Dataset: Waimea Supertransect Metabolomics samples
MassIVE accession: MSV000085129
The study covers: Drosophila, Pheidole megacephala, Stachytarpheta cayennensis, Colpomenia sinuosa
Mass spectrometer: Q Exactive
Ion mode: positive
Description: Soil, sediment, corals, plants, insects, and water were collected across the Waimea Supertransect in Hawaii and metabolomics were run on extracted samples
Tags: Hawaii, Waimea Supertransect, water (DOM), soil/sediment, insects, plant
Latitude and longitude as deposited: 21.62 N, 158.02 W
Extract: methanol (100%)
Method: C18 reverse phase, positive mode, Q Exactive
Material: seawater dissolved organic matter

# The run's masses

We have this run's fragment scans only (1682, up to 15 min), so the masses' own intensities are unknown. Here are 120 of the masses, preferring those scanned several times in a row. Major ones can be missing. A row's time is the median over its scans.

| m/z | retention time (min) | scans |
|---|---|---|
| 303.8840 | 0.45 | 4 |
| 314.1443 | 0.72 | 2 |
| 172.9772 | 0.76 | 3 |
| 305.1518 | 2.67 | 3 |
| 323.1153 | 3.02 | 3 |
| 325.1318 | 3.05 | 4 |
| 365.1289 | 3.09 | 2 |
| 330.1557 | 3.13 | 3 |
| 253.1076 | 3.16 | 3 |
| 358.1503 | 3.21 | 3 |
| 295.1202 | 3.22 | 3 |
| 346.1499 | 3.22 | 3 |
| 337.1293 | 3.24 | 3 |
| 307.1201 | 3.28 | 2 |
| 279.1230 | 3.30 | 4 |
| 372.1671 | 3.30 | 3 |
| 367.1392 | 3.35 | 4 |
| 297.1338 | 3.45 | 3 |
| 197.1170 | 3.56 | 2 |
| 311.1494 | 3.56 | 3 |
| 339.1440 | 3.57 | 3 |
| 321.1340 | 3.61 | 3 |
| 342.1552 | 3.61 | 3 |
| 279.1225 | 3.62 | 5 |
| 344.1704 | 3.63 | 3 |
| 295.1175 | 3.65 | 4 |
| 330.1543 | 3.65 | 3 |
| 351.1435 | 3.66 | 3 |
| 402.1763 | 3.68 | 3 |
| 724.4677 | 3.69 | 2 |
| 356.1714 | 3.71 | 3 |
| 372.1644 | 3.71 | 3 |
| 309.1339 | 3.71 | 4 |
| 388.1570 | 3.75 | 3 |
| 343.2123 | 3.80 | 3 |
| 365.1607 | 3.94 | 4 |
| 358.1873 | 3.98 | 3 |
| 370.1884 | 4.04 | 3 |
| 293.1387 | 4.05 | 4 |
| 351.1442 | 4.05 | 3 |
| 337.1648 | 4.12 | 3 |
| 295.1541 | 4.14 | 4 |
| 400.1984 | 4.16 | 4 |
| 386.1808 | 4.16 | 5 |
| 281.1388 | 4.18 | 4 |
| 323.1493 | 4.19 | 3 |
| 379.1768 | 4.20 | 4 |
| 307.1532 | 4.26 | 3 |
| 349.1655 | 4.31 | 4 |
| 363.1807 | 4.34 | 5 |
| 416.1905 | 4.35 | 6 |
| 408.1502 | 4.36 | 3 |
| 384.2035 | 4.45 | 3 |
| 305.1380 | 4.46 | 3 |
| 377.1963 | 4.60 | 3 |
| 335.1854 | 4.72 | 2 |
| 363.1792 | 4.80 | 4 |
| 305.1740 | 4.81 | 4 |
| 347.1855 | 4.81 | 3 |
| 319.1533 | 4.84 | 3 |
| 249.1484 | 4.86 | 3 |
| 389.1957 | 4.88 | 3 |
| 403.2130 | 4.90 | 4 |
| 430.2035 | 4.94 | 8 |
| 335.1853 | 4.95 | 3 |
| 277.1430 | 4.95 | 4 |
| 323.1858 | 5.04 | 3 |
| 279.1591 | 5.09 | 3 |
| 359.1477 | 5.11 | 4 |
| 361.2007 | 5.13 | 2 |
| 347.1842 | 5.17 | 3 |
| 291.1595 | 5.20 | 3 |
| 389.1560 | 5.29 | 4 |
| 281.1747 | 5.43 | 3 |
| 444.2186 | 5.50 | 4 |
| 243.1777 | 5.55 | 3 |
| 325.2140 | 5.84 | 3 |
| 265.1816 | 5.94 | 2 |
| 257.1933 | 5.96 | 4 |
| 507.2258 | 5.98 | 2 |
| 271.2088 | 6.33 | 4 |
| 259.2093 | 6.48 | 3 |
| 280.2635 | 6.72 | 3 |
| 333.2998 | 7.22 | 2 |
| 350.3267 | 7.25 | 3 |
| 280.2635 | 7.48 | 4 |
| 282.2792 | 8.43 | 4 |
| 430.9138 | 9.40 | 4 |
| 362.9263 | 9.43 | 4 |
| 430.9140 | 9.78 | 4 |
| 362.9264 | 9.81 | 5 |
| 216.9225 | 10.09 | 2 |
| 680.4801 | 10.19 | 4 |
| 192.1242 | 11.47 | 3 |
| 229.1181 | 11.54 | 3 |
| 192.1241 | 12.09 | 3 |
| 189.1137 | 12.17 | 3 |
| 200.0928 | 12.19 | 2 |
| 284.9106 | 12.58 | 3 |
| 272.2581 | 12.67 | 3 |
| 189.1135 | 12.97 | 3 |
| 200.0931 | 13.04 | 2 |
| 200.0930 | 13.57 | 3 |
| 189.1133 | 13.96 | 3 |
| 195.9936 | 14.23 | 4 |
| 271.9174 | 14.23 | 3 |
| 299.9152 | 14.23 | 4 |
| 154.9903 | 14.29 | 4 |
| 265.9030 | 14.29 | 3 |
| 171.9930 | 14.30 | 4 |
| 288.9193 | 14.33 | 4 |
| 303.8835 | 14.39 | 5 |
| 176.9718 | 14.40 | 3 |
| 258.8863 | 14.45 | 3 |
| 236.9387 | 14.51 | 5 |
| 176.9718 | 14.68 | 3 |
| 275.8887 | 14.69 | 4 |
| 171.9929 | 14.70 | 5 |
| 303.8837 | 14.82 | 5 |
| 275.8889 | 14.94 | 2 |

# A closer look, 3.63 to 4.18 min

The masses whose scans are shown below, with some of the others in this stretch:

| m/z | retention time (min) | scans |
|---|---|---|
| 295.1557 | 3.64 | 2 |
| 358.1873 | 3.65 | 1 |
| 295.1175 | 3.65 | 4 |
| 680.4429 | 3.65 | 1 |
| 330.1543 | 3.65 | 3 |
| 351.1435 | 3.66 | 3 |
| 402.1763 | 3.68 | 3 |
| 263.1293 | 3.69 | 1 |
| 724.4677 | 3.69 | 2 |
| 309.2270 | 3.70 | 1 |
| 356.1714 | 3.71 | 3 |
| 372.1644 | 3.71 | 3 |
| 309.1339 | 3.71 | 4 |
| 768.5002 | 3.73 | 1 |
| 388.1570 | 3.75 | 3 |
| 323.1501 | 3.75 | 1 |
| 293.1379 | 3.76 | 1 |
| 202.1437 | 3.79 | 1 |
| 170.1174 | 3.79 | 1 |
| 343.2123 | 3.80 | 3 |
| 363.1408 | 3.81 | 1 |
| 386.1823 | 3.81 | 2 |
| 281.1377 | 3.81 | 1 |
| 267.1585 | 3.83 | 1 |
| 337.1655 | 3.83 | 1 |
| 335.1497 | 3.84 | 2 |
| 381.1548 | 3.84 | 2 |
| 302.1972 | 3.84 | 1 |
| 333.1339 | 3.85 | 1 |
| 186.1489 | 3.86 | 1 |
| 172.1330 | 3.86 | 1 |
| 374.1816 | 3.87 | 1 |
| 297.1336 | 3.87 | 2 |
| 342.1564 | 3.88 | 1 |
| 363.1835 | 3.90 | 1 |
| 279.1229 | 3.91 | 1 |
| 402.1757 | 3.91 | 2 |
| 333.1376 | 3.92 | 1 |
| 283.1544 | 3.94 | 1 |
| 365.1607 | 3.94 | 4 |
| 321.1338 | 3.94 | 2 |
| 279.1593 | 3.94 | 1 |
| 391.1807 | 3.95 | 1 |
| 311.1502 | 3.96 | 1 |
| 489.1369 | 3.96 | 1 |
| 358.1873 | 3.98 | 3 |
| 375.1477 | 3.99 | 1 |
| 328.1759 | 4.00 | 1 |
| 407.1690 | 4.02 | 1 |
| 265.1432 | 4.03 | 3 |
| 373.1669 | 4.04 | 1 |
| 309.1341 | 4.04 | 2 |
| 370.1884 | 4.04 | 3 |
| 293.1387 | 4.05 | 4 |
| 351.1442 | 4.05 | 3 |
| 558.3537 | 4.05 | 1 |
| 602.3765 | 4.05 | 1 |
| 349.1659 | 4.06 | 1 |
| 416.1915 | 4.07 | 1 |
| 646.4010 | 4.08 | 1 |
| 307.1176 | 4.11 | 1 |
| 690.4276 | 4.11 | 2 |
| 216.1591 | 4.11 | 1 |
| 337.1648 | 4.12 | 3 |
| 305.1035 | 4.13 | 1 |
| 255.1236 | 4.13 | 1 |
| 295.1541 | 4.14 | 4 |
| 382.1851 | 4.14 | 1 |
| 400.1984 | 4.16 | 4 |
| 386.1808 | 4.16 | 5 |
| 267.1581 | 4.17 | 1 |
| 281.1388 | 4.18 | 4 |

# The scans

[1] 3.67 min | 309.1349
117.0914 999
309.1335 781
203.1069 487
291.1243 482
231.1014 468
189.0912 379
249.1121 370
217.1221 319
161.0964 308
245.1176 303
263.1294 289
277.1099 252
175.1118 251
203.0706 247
Composition C16H21O6+; not identified further.
Assigned peaks: m/z 309.1335 C16H21O6+ (precursor) | m/z 291.1243 C16H19O5+ | m/z 263.1294 C15H19O4+ | m/z 249.1121 C14H17O4+ | m/z 245.1176 C15H17O3+ | m/z 231.1014 C14H15O3+ | m/z 217.1221 C14H17O2+ | m/z 203.1069 C13H15O2+ | m/z 203.0706 C12H11O3+ | m/z 189.0912 C12H13O2+ | m/z 175.1118 C12H15O+ | m/z 161.0964 C11H13O+ | m/z 117.0914 C6H13O2+

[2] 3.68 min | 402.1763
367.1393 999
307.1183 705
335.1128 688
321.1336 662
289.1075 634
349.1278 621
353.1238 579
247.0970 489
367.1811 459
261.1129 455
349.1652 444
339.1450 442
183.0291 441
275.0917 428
Likely formula C18H24O9 ([M+NH4]+, ion C18H28NO9+).
Assigned peaks: m/z 367.1393 C18H23O8+ | m/z 353.1238 C17H21O8+ | m/z 349.1278 C18H21O7+ | m/z 339.1450 C17H23O7+ | m/z 335.1128 C17H19O7+ | m/z 321.1336 C17H21O6+ | m/z 307.1183 C16H19O6+ | m/z 289.1075 C16H17O5+ | m/z 275.0917 C15H15O5+ | m/z 261.1129 C15H17O4+ | m/z 183.0291 C8H7O5+

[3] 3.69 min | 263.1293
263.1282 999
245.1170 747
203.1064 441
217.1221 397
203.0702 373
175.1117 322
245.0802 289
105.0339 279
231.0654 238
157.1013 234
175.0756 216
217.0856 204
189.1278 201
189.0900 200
Composition C15H19O4+; not identified further.
Assigned peaks: m/z 263.1282 C15H19O4+ (precursor) | m/z 245.1170 C15H17O3+ | m/z 217.1221 C14H17O2+ | m/z 217.0856 C13H13O3+ | m/z 203.1064 C13H15O2+ | m/z 203.0702 C12H11O3+ | m/z 189.1278 C13H17O+ | m/z 175.1117 C12H15O+ | m/z 175.0756 C11H11O2+ | m/z 157.1013 C12H13+ | m/z 105.0339 C7H5O+

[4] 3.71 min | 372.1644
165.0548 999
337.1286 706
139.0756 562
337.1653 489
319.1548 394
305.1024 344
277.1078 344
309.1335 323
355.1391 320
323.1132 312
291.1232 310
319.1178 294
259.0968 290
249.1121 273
Likely formula C17H22O8 ([M+NH4]+, ion C17H26NO8+).
Candidates for C17H22O8 [M+NH4]+, with the chance of each: COC(=O)C1C2(C)C(=O)OC(O)C2(C)C2(O)CCC3(C)OC(=O)CC132, p=0.21 | none of these, p=0.79
Assigned peaks: m/z 355.1391 C17H23O8+ | m/z 337.1286 C17H21O7+ | m/z 323.1132 C16H19O7+ | m/z 319.1178 C17H19O6+ | m/z 309.1335 C16H21O6+ | m/z 305.1024 C16H17O6+ | m/z 291.1232 C16H19O5+ | m/z 277.1078 C15H17O5+ | m/z 259.0968 C15H15O4+ | m/z 249.1121 C14H17O4+ | m/z 165.0548 C9H9O3+ | m/z 139.0756 C8H11O2+

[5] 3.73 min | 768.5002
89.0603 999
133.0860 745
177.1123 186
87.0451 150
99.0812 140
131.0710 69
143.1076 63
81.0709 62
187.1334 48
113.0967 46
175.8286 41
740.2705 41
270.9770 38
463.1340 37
Likely formula C34H70O17 ([M+NH4]+, ion C34H74NO17+). Likely class: Organooxygen compounds.
Candidates for C34H70O17 [M+NH4]+, with the chance of each: CCC(CO)(COCCOCCOCCOCCOCCOCCOCCO)COCCOCCOCCOCCOCCOCCOCCO (in silico), p=0.07 | CCC(COCCOCCOCCOCCO)(COCCOCCOCCOCCOCCO)COCCOCCOCCOCCOCCO (in silico), p=0.04 | none of these, p=0.89
Assigned peaks: m/z 187.1334 C10H19O3+ | m/z 177.1123 C8H17O4+ | m/z 143.1076 C8H15O2+ | m/z 133.0860 C6H13O3+ | m/z 131.0710 C6H11O3+ | m/z 113.0967 C7H13O+ | m/z 99.0812 C6H11O+ | m/z 89.0603 C4H9O2+ | m/z 87.0451 C4H7O2+ | m/z 81.0709 C6H9+

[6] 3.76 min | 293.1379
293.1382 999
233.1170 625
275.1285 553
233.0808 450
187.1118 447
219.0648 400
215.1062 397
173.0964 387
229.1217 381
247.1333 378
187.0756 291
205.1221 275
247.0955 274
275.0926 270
Composition C16H21O5+; not identified further.
Assigned peaks: m/z 293.1382 C16H21O5+ (precursor) | m/z 275.1285 C16H19O4+ | m/z 247.1333 C15H19O3+ | m/z 247.0955 C14H15O4+ | m/z 233.1170 C14H17O3+ | m/z 233.0808 C13H13O4+ | m/z 229.1217 C15H17O2+ | m/z 219.0648 C12H11O4+ | m/z 215.1062 C14H15O2+ | m/z 205.1221 C13H17O2+ | m/z 187.1118 C13H15O+ | m/z 187.0756 C12H11O2+ | m/z 173.0964 C12H13O+

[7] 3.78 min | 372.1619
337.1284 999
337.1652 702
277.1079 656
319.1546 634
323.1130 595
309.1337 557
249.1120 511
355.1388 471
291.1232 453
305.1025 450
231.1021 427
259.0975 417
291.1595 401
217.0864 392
Likely formula C17H22O8 ([M+NH4]+, ion C17H26NO8+).
Assigned peaks: m/z 355.1388 C17H23O8+ | m/z 337.1284 C17H21O7+ | m/z 323.1130 C16H19O7+ | m/z 309.1337 C16H21O6+ | m/z 305.1025 C16H17O6+ | m/z 291.1232 C16H19O5+ | m/z 277.1079 C15H17O5+ | m/z 259.0975 C15H15O4+ | m/z 249.1120 C14H17O4+ | m/z 231.1021 C14H15O3+

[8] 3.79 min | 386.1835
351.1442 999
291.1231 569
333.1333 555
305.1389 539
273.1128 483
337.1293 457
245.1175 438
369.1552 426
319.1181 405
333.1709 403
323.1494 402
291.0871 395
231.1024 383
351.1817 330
Likely formula C18H24O8 ([M+NH4]+, ion C18H28NO8+).
Assigned peaks: m/z 369.1552 C18H25O8+ | m/z 351.1442 C18H23O7+ | m/z 337.1293 C17H21O7+ | m/z 333.1333 C18H21O6+ | m/z 323.1494 C17H23O6+ | m/z 319.1181 C17H19O6+ | m/z 305.1389 C17H21O5+ | m/z 291.1231 C16H19O5+ | m/z 291.0871 C15H15O6+ | m/z 273.1128 C16H17O4+ | m/z 245.1175 C15H17O3+

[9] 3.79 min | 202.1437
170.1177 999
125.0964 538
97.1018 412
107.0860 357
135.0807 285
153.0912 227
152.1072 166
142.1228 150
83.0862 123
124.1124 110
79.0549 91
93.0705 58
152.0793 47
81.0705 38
Likely formula C10H19NO3 ([M+H]+, ion C10H20NO3+).
Candidates for C10H19NO3 [M+H]+, with the chance of each: methyl 9-amino-9-oxononanoate, COC(=O)CCCCCCCC(N)=O, p=0.42 | 10-amino-10-oxodecanoic acid, NC(=O)CCCCCCCCC(=O)O, p=0.03 | 8-amino-3,6-dimethyl-8-oxooctanoic acid, CC(CCC(C)CC(=O)O)CC(N)=O, p=0.03 | none of these, p=0.52
Assigned peaks: m/z 170.1177 C9H16NO2+ | m/z 153.0912 C9H13O2+ | m/z 152.1072 C9H14NO+ | m/z 142.1228 C8H16NO+ | m/z 135.0807 C9H11O+ | m/z 125.0964 C8H13O+ | m/z 124.1124 C8H14N+ | m/z 107.0860 C8H11+ | m/z 97.1018 C7H13+ | m/z 93.0705 C7H9+ | m/z 83.0862 C6H11+ | m/z 79.0549 C6H7+

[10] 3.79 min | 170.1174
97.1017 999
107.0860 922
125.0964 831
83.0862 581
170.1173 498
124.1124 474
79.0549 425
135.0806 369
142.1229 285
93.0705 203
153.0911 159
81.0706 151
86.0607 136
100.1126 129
Composition C9H16NO2+; not identified further. Possibly formed in the source.
Assigned peaks: m/z 170.1173 C9H16NO2+ (precursor) | m/z 153.0911 C9H13O2+ | m/z 142.1229 C8H16NO+ | m/z 135.0806 C9H11O+ | m/z 125.0964 C8H13O+ | m/z 124.1124 C8H14N+ | m/z 107.0860 C8H11+ | m/z 100.1126 C6H14N+ | m/z 97.1017 C7H13+ | m/z 93.0705 C7H9+ | m/z 86.0607 C4H8NO+ | m/z 83.0862 C6H11+ | m/z 81.0706 C6H9+ | m/z 79.0549 C6H7+

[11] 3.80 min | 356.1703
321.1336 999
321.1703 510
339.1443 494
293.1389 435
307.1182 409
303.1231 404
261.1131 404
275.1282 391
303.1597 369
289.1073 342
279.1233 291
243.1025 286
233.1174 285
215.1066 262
Likely formula C17H22O7 ([M+NH4]+, ion C17H26NO7+).
Assigned peaks: m/z 339.1443 C17H23O7+ | m/z 321.1336 C17H21O6+ | m/z 307.1182 C16H19O6+ | m/z 303.1231 C17H19O5+ | m/z 293.1389 C16H21O5+ | m/z 289.1073 C16H17O5+ | m/z 279.1233 C15H19O5+ | m/z 275.1282 C16H19O4+ | m/z 261.1131 C15H17O4+ | m/z 243.1025 C15H15O3+ | m/z 233.1174 C14H17O3+ | m/z 215.1066 C14H15O2+

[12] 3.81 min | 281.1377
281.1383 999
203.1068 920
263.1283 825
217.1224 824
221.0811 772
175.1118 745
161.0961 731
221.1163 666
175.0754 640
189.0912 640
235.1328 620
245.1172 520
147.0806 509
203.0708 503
Tentative composition C15H21O5+.
Assigned peaks: m/z 281.1383 C15H21O5+ (precursor) | m/z 263.1283 C15H19O4+ | m/z 245.1172 C15H17O3+ | m/z 235.1328 C14H19O3+ | m/z 221.1163 C13H17O3+ | m/z 221.0811 C12H13O4+ | m/z 217.1224 C14H17O2+ | m/z 203.1068 C13H15O2+ | m/z 203.0708 C12H11O3+ | m/z 189.0912 C12H13O2+ | m/z 175.1118 C12H15O+ | m/z 175.0754 C11H11O2+ | m/z 161.0961 C11H13O+ | m/z 147.0806 C10H11O+

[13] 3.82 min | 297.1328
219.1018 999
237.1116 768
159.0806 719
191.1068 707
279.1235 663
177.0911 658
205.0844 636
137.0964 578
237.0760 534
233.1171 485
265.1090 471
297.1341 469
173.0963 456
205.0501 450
Likely formula C15H20O6 ([M+H]+, ion C15H21O6+).
Assigned peaks: m/z 297.1341 C15H21O6+ (precursor) | m/z 279.1235 C15H19O5+ | m/z 265.1090 C14H17O5+ | m/z 237.1116 C13H17O4+ | m/z 237.0760 C12H13O5+ | m/z 233.1171 C14H17O3+ | m/z 219.1018 C13H15O3+ | m/z 191.1068 C12H15O2+ | m/z 177.0911 C11H13O2+ | m/z 173.0963 C12H13O+ | m/z 159.0806 C11H11O+ | m/z 137.0964 C9H13O+

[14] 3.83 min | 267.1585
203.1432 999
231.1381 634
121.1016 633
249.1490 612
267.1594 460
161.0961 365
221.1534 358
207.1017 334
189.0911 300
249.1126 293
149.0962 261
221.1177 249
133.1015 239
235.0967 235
Composition C15H23O4+; not identified further. Likely class: Prenol lipids.
Assigned peaks: m/z 267.1594 C15H23O4+ (precursor) | m/z 249.1490 C15H21O3+ | m/z 231.1381 C15H19O2+ | m/z 221.1534 C14H21O2+ | m/z 221.1177 C13H17O3+ | m/z 207.1017 C12H15O3+ | m/z 203.1432 C14H19O+ | m/z 189.0911 C12H13O2+ | m/z 161.0961 C11H13O+ | m/z 149.0962 C10H13O+ | m/z 133.1015 C10H13+ | m/z 121.1016 C9H13+

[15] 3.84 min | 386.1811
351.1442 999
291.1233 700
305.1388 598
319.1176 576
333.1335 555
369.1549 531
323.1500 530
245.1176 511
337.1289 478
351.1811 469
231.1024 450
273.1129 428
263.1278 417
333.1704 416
Likely formula C18H24O8 ([M+NH4]+, ion C18H28NO8+).
Assigned peaks: m/z 369.1549 C18H25O8+ | m/z 351.1442 C18H23O7+ | m/z 337.1289 C17H21O7+ | m/z 333.1335 C18H21O6+ | m/z 323.1500 C17H23O6+ | m/z 319.1176 C17H19O6+ | m/z 305.1388 C17H21O5+ | m/z 291.1233 C16H19O5+ | m/z 273.1129 C16H17O4+ | m/z 263.1278 C15H19O4+ | m/z 245.1176 C15H17O3+

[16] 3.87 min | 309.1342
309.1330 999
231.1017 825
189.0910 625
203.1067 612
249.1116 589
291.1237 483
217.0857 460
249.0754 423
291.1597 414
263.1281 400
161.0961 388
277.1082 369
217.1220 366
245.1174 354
Composition C16H21O6+; not identified further.
Assigned peaks: m/z 309.1330 C16H21O6+ (precursor) | m/z 291.1237 C16H19O5+ | m/z 277.1082 C15H17O5+ | m/z 263.1281 C15H19O4+ | m/z 249.1116 C14H17O4+ | m/z 249.0754 C13H13O5+ | m/z 245.1174 C15H17O3+ | m/z 231.1017 C14H15O3+ | m/z 217.1220 C14H17O2+ | m/z 217.0857 C13H13O3+ | m/z 203.1067 C13H15O2+ | m/z 189.0910 C12H13O2+ | m/z 161.0961 C11H13O+

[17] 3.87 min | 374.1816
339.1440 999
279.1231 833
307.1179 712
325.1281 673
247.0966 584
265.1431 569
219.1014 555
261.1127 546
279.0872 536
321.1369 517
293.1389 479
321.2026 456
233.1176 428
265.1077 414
Likely formula C17H24O8 ([M+NH4]+, ion C17H28NO8+).
Assigned peaks: m/z 339.1440 C17H23O7+ | m/z 325.1281 C16H21O7+ | m/z 307.1179 C16H19O6+ | m/z 293.1389 C16H21O5+ | m/z 279.1231 C15H19O5+ | m/z 279.0872 C14H15O6+ | m/z 265.1431 C15H21O4+ | m/z 265.1077 C14H17O5+ | m/z 261.1127 C15H17O4+ | m/z 247.0966 C14H15O4+ | m/z 233.1176 C14H17O3+

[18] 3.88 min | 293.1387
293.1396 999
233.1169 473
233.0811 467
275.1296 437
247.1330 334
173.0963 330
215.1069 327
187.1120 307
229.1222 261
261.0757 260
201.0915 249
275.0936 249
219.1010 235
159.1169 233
Composition C16H21O5+; not identified further.
Assigned peaks: m/z 293.1396 C16H21O5+ (precursor) | m/z 275.1296 C16H19O4+ | m/z 247.1330 C15H19O3+ | m/z 233.1169 C14H17O3+ | m/z 233.0811 C13H13O4+ | m/z 229.1222 C15H17O2+ | m/z 219.1010 C13H15O3+ | m/z 215.1069 C14H15O2+ | m/z 201.0915 C13H13O2+ | m/z 187.1120 C13H15O+ | m/z 173.0963 C12H13O+ | m/z 159.1169 C12H15+

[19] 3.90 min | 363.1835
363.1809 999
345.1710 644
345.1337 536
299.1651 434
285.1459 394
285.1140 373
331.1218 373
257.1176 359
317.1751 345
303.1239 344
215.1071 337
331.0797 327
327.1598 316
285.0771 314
Likely formula C20H26O6 ([M+H]+, ion C20H27O6+).
Assigned peaks: m/z 363.1809 C20H27O6+ (precursor) | m/z 345.1710 C20H25O5+ | m/z 327.1598 C20H23O4+ | m/z 317.1751 C19H25O4+ | m/z 303.1239 C17H19O5+ | m/z 299.1651 C19H23O3+ | m/z 285.1140 C17H17O4+ | m/z 257.1176 C16H17O3+ | m/z 215.1071 C14H15O2+

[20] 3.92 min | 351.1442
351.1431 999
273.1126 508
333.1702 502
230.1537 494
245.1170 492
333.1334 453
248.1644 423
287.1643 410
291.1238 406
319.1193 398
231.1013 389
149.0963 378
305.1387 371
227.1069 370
Composition C18H23O7+; not identified further.
Assigned peaks: m/z 351.1431 C18H23O7+ (precursor) | m/z 333.1334 C18H21O6+ | m/z 319.1193 C17H19O6+ | m/z 305.1387 C17H21O5+ | m/z 291.1238 C16H19O5+ | m/z 273.1126 C16H17O4+ | m/z 245.1170 C15H17O3+ | m/z 231.1013 C14H15O3+ | m/z 227.1069 C15H15O2+ | m/z 149.0963 C10H13O+

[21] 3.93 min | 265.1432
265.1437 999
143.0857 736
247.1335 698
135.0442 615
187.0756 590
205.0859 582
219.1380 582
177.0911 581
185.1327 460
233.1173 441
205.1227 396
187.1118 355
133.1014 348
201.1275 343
Composition C15H21O4+; not identified further.
Assigned peaks: m/z 265.1437 C15H21O4+ (precursor) | m/z 247.1335 C15H19O3+ | m/z 233.1173 C14H17O3+ | m/z 219.1380 C14H19O2+ | m/z 205.1227 C13H17O2+ | m/z 205.0859 C12H13O3+ | m/z 201.1275 C14H17O+ | m/z 187.1118 C13H15O+ | m/z 187.0756 C12H11O2+ | m/z 185.1327 C14H17+ | m/z 177.0911 C11H13O2+ | m/z 143.0857 C11H11+ | m/z 135.0442 C8H7O2+ | m/z 133.1014 C10H13+

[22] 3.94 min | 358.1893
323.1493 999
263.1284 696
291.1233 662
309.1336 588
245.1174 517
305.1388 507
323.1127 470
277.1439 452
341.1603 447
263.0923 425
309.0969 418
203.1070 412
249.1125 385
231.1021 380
Likely formula C17H24O7 ([M+NH4]+, ion C17H28NO7+). Likely class: Prenol lipids.
Assigned peaks: m/z 341.1603 C17H25O7+ | m/z 323.1493 C17H23O6+ | m/z 309.1336 C16H21O6+ | m/z 305.1388 C17H21O5+ | m/z 291.1233 C16H19O5+ | m/z 277.1439 C16H21O4+ | m/z 263.1284 C15H19O4+ | m/z 263.0923 C14H15O5+ | m/z 249.1125 C14H17O4+ | m/z 245.1174 C15H17O3+ | m/z 231.1021 C14H15O3+

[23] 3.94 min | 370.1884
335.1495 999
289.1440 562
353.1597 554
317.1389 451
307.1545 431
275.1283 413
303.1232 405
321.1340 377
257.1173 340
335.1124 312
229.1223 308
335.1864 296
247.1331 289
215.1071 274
Likely formula C18H24O7 ([M+NH4]+, ion C18H28NO7+).
Assigned peaks: m/z 353.1597 C18H25O7+ | m/z 335.1495 C18H23O6+ | m/z 321.1340 C17H21O6+ | m/z 317.1389 C18H21O5+ | m/z 307.1545 C17H23O5+ | m/z 303.1232 C17H19O5+ | m/z 289.1440 C17H21O4+ | m/z 275.1283 C16H19O4+ | m/z 257.1173 C16H17O3+ | m/z 247.1331 C15H19O3+ | m/z 229.1223 C15H17O2+

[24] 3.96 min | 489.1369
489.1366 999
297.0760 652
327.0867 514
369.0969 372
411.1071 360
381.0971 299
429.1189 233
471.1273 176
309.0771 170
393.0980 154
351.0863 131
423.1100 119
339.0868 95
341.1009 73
Likely formula C24H24O11 ([M+H]+, ion C24H25O11+). Likely class: Flavonoids.
Candidates for C24H24O11 [M+H]+, with the chance of each: COc1ccc(-c2cc(=O)c3c(O)cc(O)c(C4OC(CO)C(O)C(O)C4OC(C)=O)c3o2)cc1 (in silico), p=0.15 | none of these, p=0.85
Assigned peaks: m/z 489.1366 C24H25O11+ (precursor) | m/z 471.1273 C24H23O10+ | m/z 429.1189 C22H21O9+ | m/z 423.1100 C23H19O8+ | m/z 411.1071 C22H19O8+ | m/z 393.0980 C22H17O7+ | m/z 381.0971 C21H17O7+ | m/z 369.0969 C20H17O7+ | m/z 351.0863 C20H15O6+ | m/z 341.1009 C19H17O6+ | m/z 339.0868 C19H15O6+ | m/z 327.0867 C18H15O6+ | m/z 309.0771 C18H13O5+ | m/z 297.0760 C17H13O5+

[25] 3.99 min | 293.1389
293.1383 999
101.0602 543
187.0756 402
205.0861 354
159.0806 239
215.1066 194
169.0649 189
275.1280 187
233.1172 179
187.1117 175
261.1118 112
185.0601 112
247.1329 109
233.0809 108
Composition C16H21O5+; not identified further.
Assigned peaks: m/z 293.1383 C16H21O5+ (precursor) | m/z 275.1280 C16H19O4+ | m/z 261.1118 C15H17O4+ | m/z 247.1329 C15H19O3+ | m/z 233.1172 C14H17O3+ | m/z 233.0809 C13H13O4+ | m/z 215.1066 C14H15O2+ | m/z 205.0861 C12H13O3+ | m/z 187.1117 C13H15O+ | m/z 187.0756 C12H11O2+ | m/z 159.0806 C11H11O+ | m/z 101.0602 C5H9O2+

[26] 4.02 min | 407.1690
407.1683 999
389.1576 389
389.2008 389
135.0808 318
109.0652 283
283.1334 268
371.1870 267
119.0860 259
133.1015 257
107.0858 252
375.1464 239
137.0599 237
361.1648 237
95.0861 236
Tentative composition C21H27O8+.
Assigned peaks: m/z 407.1683 C21H27O8+ (precursor) | m/z 375.1464 C20H23O7+ | m/z 361.1648 C20H25O6+ | m/z 283.1334 C18H19O3+ | m/z 137.0599 C8H9O2+ | m/z 135.0808 C9H11O+ | m/z 133.1015 C10H13+ | m/z 119.0860 C9H11+ | m/z 109.0652 C7H9O+ | m/z 107.0858 C8H11+ | m/z 95.0861 C7H11+

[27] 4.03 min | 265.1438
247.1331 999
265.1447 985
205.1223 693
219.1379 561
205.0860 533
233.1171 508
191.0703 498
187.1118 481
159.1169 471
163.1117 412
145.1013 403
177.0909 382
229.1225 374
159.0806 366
Composition C15H21O4+; not identified further.
Assigned peaks: m/z 265.1447 C15H21O4+ (precursor) | m/z 247.1331 C15H19O3+ | m/z 233.1171 C14H17O3+ | m/z 229.1225 C15H17O2+ | m/z 219.1379 C14H19O2+ | m/z 205.1223 C13H17O2+ | m/z 205.0860 C12H13O3+ | m/z 191.0703 C11H11O3+ | m/z 187.1118 C13H15O+ | m/z 177.0909 C11H13O2+ | m/z 163.1117 C11H15O+ | m/z 159.1169 C12H15+ | m/z 159.0806 C11H11O+ | m/z 145.1013 C11H13+

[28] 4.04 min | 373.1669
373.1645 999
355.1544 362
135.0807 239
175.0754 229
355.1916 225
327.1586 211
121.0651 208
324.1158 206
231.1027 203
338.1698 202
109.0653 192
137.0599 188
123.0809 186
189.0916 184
Tentative composition C21H25O6+. This scan alone may not settle the call.
Assigned peaks: m/z 373.1645 C21H25O6+ (precursor) | m/z 355.1544 C21H23O5+ | m/z 327.1586 C20H23O4+ | m/z 231.1027 C14H15O3+ | m/z 189.0916 C12H13O2+ | m/z 175.0754 C11H11O2+ | m/z 137.0599 C8H9O2+ | m/z 135.0807 C9H11O+ | m/z 123.0809 C8H11O+ | m/z 121.0651 C8H9O+ | m/z 109.0653 C7H9O+

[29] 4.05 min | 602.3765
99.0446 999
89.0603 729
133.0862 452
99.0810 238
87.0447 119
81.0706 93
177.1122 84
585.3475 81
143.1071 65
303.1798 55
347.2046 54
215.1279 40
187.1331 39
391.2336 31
Likely formula C27H52O13 ([M+NH4]+, ion C27H56NO13+).
Assigned peaks: m/z 585.3475 C27H53O13+ | m/z 303.1798 C15H27O6+ | m/z 177.1122 C8H17O4+ | m/z 143.1071 C8H15O2+ | m/z 133.0862 C6H13O3+ | m/z 99.0810 C6H11O+ | m/z 99.0446 C5H7O2+ | m/z 89.0603 C4H9O2+ | m/z 87.0447 C4H7O2+ | m/z 81.0706 C6H9+

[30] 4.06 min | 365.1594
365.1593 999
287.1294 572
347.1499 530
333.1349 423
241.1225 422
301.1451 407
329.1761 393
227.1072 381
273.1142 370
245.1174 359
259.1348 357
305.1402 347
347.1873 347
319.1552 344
Composition C19H25O7+; not identified further.
Assigned peaks: m/z 365.1593 C19H25O7+ (precursor) | m/z 347.1499 C19H23O6+ | m/z 333.1349 C18H21O6+ | m/z 319.1552 C18H23O5+ | m/z 305.1402 C17H21O5+ | m/z 301.1451 C18H21O4+ | m/z 287.1294 C17H19O4+ | m/z 273.1142 C16H17O4+ | m/z 259.1348 C16H19O3+ | m/z 245.1174 C15H17O3+ | m/z 241.1225 C16H17O2+ | m/z 227.1072 C15H15O2+

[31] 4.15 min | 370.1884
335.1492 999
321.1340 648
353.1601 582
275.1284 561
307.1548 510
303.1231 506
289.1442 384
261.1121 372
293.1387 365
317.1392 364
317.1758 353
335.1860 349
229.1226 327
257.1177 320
Likely formula C18H24O7 ([M+NH4]+, ion C18H28NO7+).
Assigned peaks: m/z 353.1601 C18H25O7+ | m/z 335.1492 C18H23O6+ | m/z 321.1340 C17H21O6+ | m/z 317.1392 C18H21O5+ | m/z 307.1548 C17H23O5+ | m/z 303.1231 C17H19O5+ | m/z 293.1387 C16H21O5+ | m/z 289.1442 C17H21O4+ | m/z 275.1284 C16H19O4+ | m/z 261.1121 C15H17O4+ | m/z 257.1177 C16H17O3+ | m/z 229.1226 C15H17O2+

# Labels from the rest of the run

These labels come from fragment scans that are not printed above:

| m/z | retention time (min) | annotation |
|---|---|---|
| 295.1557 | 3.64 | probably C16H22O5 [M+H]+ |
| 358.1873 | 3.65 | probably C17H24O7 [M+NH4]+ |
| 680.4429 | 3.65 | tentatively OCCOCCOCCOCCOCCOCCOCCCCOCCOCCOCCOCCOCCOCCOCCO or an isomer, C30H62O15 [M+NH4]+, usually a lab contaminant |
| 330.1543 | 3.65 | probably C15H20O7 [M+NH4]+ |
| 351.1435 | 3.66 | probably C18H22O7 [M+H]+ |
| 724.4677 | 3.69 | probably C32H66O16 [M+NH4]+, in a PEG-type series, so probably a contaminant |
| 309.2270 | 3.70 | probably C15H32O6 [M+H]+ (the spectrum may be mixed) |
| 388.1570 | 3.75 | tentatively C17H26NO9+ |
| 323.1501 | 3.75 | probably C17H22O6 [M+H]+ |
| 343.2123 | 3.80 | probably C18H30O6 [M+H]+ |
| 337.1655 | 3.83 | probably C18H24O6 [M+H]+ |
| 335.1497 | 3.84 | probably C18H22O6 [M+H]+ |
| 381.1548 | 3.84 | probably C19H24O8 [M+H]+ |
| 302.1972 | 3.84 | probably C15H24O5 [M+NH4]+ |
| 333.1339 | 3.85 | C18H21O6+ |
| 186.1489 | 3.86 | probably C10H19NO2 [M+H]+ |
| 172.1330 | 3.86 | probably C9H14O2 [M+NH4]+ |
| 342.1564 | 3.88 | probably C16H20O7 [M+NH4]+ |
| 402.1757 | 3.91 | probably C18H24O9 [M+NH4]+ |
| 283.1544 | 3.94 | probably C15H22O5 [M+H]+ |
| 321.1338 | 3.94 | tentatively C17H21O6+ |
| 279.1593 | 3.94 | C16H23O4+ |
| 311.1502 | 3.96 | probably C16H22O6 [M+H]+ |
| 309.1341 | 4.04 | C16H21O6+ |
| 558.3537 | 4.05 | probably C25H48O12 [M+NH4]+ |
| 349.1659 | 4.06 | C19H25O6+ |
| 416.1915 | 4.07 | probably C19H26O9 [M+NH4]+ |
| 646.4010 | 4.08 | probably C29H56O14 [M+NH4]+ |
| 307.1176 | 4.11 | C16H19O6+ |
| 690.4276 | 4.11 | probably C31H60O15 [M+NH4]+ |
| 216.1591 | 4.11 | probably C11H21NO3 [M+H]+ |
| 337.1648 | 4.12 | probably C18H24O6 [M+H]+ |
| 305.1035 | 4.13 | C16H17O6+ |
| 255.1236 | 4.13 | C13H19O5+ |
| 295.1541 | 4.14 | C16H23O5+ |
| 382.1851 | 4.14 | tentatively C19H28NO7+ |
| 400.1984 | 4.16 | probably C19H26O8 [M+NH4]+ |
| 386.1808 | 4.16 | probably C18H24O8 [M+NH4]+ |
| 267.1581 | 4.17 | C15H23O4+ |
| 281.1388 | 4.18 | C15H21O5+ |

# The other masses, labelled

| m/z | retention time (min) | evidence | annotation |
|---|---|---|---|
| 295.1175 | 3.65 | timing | probably [M+H-H2O]+ of the molecule that gives 330.1543 (C15H20O7) |
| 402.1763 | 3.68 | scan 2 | probably C18H24O9 [M+NH4]+ |
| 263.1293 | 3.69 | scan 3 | C15H19O4+ |
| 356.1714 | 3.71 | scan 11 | probably C17H22O7 [M+NH4]+ |
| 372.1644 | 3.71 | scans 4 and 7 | probably C17H22O8 [M+NH4]+ |
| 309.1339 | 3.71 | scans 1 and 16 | C16H21O6+ |
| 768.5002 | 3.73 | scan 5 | probably C34H70O17 [M+NH4]+ |
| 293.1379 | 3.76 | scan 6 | C16H21O5+ |
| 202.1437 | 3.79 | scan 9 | probably C10H19NO3 [M+H]+ |
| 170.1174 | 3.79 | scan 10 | C9H16NO2+ |
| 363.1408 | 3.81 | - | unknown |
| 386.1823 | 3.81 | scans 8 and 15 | probably C18H24O8 [M+NH4]+ |
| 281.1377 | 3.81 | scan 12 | tentatively C15H21O5+ |
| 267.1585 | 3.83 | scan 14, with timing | probably [M+H-H2O]+ of the molecule that gives 302.1972 (C15H24O5) |
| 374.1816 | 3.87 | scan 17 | probably C17H24O8 [M+NH4]+ |
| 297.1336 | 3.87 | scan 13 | probably C15H20O6 [M+H]+ |
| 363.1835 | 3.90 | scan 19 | probably C20H26O6 [M+H]+ |
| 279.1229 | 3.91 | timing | probably [M+H-H2O]+ of the molecule that gives 297.1336 (C15H20O6) |
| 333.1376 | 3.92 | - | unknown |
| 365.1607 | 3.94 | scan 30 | C19H25O7+ |
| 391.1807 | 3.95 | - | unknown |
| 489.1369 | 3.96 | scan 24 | probably C24H24O11 [M+H]+ |
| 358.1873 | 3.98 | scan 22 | probably C17H24O7 [M+NH4]+ |
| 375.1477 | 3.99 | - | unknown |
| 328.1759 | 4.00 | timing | probably [M+NH4]+ of the molecule that gives 311.1502 (C16H22O6) |
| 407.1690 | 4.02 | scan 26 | tentatively C21H27O8+ |
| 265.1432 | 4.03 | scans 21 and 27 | C15H21O4+ |
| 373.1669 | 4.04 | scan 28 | tentatively C21H25O6+ |
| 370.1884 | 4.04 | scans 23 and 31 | probably C18H24O7 [M+NH4]+ |
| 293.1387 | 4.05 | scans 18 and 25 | C16H21O5+ |
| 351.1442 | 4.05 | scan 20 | C18H23O7+ |
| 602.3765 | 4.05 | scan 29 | probably C27H52O13 [M+NH4]+ |

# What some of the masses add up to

- At 3.65 min, 2 masses probably come from one molecule, C15H20O7: 330.1543 [M+NH4]+ and 295.1175 [M+H-H2O]+.
- At 3.84 min, 2 masses probably come from one molecule, C15H24O5: 302.1972 [M+NH4]+ and 267.1585 [M+H-H2O]+.
- At 3.87 min, 2 masses probably come from one molecule, C15H20O6: 297.1336 [M+H]+ and 279.1229 [M+H-H2O]+.
- At 3.96 min, 2 masses probably come from one molecule, C16H22O6: 311.1502 [M+H]+ and 328.1759 [M+NH4]+.